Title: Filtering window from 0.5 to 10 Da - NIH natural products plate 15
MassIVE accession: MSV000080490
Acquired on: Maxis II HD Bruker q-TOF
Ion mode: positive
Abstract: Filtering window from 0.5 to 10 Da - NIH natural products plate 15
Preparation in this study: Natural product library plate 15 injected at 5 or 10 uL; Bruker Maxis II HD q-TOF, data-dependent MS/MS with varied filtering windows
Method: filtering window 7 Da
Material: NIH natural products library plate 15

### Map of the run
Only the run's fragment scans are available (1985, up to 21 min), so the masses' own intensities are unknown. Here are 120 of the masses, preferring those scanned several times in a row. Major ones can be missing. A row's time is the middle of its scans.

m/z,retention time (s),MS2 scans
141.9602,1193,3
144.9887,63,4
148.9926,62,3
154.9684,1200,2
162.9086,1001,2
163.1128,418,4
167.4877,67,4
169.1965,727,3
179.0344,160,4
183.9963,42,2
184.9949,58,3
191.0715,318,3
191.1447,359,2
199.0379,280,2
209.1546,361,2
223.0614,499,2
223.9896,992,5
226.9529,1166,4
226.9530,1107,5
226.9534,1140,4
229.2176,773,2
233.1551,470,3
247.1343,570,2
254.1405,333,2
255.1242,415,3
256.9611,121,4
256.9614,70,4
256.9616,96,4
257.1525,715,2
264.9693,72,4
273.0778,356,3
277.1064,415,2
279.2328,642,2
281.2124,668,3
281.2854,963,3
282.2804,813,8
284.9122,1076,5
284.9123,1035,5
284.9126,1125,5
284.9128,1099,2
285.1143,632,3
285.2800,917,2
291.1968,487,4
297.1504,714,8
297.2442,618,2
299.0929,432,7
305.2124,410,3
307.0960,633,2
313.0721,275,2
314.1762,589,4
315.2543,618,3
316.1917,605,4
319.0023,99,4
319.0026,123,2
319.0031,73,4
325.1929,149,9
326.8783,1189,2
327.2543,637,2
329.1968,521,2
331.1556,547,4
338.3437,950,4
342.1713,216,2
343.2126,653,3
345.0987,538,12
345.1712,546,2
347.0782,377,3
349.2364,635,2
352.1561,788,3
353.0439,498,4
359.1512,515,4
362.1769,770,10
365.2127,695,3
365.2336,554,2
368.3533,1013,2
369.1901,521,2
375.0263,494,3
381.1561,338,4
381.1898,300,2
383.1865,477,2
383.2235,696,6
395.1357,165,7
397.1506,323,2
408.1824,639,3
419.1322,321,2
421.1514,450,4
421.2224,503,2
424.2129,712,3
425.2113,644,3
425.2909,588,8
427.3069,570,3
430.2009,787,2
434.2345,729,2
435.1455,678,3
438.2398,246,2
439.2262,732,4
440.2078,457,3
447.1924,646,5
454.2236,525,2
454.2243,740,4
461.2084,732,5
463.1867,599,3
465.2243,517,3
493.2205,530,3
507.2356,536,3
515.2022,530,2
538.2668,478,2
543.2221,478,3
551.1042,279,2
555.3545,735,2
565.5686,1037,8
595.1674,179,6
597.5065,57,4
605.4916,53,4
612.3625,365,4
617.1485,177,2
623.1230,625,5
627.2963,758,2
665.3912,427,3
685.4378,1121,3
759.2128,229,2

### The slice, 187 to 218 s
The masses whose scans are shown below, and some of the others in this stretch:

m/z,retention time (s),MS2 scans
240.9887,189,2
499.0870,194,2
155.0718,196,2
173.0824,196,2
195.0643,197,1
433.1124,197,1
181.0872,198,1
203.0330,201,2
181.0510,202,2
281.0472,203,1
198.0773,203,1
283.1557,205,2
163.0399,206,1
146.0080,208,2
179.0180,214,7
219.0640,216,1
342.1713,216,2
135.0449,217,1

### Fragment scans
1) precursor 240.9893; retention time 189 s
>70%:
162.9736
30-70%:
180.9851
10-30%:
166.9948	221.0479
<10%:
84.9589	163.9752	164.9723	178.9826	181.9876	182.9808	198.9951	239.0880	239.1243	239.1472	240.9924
Reads as inorganic or metal-containing ion. This scan alone may not settle the call. (p = 0.78)

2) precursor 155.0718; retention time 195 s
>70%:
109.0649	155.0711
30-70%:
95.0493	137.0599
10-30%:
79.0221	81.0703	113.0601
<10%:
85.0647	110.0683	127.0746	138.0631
The ion is C8H11O3+. (p = 0.92).
Peaks:
81.0703 = C6H9+
85.0647 = C5H9O+
95.0493 = C6H7O+
109.0649 = C7H9O+
113.0601 = C6H9O2+
137.0599 = C8H9O2+
155.0711 = C8H11O3+ precursor

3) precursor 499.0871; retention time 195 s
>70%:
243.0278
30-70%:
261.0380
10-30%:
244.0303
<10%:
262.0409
Tentative composition C22H20NaO12+. (p = 0.75).
Peaks:
243.0278 = C11H8NaO5+
261.0380 = C11H10NaO6+

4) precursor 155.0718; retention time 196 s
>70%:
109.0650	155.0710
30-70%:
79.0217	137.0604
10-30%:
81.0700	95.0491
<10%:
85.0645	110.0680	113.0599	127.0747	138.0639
Ion C8H11O3+, likely [M+H]+ of C8H10O3; structure open. (p = 0.78).
Peaks:
81.0700 = C6H9+
85.0645 = C5H9O+
95.0491 = C6H7O+
109.0650 = C7H9O+
113.0599 = C6H9O2+
127.0747 = C7H11O2+
137.0604 = C8H9O2+
155.0710 = C8H11O3+ precursor

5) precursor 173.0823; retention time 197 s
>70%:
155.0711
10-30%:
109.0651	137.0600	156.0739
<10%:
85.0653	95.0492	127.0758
The ion is C8H13O4+. (p = 1.00).
Peaks:
85.0653 = C5H9O+
95.0492 = C6H7O+
109.0651 = C7H9O+
127.0758 = C7H11O2+
137.0600 = C8H9O2+
155.0711 = C8H11O3+

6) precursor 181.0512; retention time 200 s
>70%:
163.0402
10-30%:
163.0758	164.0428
Ion C9H9O4+, likely [M+H]+ of C9H8O4; structure open. (p = 0.86).
Peaks:
163.0402 = C9H7O3+
Candidates for C9H8O4 [M+H]+, with the chance of each:
Caffeic acid, O=C(O)C=Cc1ccc(O)c(O)c1 0.14
not listed 0.86

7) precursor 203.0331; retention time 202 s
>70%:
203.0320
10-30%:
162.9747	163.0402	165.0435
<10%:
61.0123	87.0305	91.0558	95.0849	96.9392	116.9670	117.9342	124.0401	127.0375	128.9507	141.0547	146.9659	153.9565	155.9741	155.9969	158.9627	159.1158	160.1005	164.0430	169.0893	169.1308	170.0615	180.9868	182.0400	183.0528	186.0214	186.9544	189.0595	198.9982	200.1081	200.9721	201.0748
Elutes with scan 6, and together they fit one molecule, C9H8O4, as [M+H]+ there and [M+Na]+ here. That would make the ion C9H8NaO4+.

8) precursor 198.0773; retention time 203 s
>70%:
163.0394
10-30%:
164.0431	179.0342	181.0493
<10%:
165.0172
Elutes with scan 6, and together they fit one molecule, C9H8O4, as [M+H]+ there and [M+NH4]+ here. That would make the ion C9H12NO4+.
Peaks:
163.0394 = C9H7O3+
181.0493 = C9H9O4+

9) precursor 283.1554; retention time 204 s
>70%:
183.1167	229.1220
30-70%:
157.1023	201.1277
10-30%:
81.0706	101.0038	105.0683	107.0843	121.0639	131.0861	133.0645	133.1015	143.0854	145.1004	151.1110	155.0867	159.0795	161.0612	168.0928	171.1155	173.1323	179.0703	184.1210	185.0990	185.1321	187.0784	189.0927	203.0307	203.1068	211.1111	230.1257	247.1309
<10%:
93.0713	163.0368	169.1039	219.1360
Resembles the [M+H]+ spectrum of methyl 2-[4-ethenyl-2,6-dihydroxy-3-(3-hydroxyprop-1-en-2-yl)-4-methylcyclohexyl]prop-2-enoate (C=CC1(C)CC(O)C(C(=C)C(=O)OC)C(O)C1C(=C)CO, m/z 297.1697); the precursor differs by -CH2. Likely C15H22O5, observed as [M+H]+. Treat the relationship as a lead only.
Peaks:
81.0706 = C6H9+
131.0861 = C10H11+
133.0645 = C9H9O+
133.1015 = C10H13+
143.0854 = C11H11+
155.0867 = C12H11+
157.1023 = C12H13+
168.0928 = C13H12+•
173.1323 = C13H17+
179.0703 = C10H11O3+
183.1167 = C14H15+
189.0927 = C12H13O2+
201.1277 = C14H17O+
203.1068 = C13H15O2+
211.1111 = C15H15O+
229.1220 = C15H17O2+

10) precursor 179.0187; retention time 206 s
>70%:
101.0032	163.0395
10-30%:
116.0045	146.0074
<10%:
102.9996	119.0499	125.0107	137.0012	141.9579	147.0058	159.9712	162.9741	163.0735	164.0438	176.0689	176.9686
Tentative composition C4H12NaO2S2+. This scan alone may not settle the call.

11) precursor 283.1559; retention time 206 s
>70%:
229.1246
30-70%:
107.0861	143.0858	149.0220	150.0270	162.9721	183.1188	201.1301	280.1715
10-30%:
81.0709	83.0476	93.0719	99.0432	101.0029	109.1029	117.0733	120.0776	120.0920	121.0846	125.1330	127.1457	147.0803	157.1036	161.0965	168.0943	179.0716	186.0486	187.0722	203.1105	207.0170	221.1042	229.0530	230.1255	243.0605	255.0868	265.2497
The ion is C15H23O5+. This scan alone may not settle the call. Much of the strong signal is not assigned to this ion.

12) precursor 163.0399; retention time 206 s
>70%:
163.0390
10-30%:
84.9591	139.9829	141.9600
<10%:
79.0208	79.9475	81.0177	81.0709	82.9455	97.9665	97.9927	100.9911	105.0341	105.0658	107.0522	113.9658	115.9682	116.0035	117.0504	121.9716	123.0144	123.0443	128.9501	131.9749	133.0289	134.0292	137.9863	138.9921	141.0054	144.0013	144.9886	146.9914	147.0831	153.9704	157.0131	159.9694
Tentative composition C9H7O3+.

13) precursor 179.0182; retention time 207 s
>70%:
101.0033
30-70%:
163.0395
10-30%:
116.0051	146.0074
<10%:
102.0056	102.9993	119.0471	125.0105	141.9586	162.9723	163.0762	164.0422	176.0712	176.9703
The ion is C4H12NaO2S2+. This scan alone may not settle the call. (p = 0.91).
Peaks:
101.0033 = C2H6NaOS+

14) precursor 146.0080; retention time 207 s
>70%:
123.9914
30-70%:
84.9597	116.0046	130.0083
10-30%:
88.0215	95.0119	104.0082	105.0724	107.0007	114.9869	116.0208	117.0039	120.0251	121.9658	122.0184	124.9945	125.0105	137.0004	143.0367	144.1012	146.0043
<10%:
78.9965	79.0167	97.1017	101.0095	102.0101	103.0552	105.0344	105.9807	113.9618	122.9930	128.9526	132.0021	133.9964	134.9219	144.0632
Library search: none. No formula scored well.

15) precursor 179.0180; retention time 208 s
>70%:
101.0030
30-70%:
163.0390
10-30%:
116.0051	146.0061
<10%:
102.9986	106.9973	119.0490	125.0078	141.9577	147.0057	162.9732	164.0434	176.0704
The ion is C4H12NaO2S2+. This scan alone may not settle the call. (p = 0.91).
Peaks:
101.0030 = C2H6NaOS+

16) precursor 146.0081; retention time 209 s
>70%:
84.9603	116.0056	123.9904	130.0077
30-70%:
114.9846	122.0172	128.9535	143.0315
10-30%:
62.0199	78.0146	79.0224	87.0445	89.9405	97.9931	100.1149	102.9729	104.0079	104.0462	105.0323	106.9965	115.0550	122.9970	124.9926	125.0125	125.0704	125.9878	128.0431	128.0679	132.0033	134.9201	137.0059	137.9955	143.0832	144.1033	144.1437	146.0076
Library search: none. No formula scored well.

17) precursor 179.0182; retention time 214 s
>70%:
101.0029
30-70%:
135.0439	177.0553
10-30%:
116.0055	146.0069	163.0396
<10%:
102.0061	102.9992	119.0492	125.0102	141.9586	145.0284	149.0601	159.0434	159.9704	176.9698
The ion is C4H12NaO2S2+. This scan alone may not settle the call.

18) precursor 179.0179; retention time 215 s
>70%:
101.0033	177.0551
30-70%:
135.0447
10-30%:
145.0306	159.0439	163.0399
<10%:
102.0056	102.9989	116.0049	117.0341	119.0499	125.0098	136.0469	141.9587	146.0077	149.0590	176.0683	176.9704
The ion is C4H12NaO2S2+. This scan alone may not settle the call.

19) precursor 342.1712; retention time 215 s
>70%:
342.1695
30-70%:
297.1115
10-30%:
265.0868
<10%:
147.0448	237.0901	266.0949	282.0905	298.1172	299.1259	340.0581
The ion is C20H24NO4+. (p = 1.00).
Peaks:
147.0448 = C9H7O2+
237.0901 = C16H13O2+
265.0868 = C17H13O3+
297.1115 = C18H17O4+
342.1695 = C20H24NO4+ precursor
Candidates for C20H24NO4 [M]+, with the chance of each:
COc1cc2c(cc1O)C1Cc3ccc(OC)c(O)c3C(C2)[N+]1(C)C (in silico) 0.13
COc1cc2c3c(c1O)-c1c(ccc(O)c1OC)CC3[N+](C)(C)CC2 0.04
COc1cc2c(cc1O)C1Cc3cc(OC)c(O)cc3C(C2)[N+]1(C)C (in silico) 0.03
not listed 0.80

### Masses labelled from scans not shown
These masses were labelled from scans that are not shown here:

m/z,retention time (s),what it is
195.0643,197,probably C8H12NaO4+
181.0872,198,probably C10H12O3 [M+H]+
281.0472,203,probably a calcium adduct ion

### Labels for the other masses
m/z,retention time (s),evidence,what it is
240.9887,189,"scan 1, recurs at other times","probably an inorganic or metal-containing ion (perhaps background, or a peak's tail)"
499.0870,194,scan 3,tentatively C22H20NaO12+
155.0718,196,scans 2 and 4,probably C8H10O3 [M+H]+
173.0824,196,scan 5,C8H13O4+
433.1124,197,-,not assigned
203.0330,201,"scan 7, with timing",probably [M+Na]+ of the molecule that gives 181.0510 (C9H8O4)
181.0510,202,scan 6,probably C9H8O4 [M+H]+
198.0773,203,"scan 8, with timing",probably [M+NH4]+ of the molecule that gives 181.0510 (C9H8O4)
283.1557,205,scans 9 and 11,probably C15H22O5 [M+H]+
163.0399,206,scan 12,tentatively C9H7O3+
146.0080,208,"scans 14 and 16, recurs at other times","not assigned (perhaps background, or a peak's tail)"
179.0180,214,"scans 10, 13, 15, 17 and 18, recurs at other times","tentatively C4H12NaO2S2+ (perhaps background, or a peak's tail)"
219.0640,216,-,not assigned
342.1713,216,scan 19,C20H24NO4+
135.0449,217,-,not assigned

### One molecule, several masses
- At 202 s, 3 masses probably come from one molecule, C9H8O4: 181.0510 [M+H]+, 203.0330 [M+Na]+ and 198.0773 [M+NH4]+.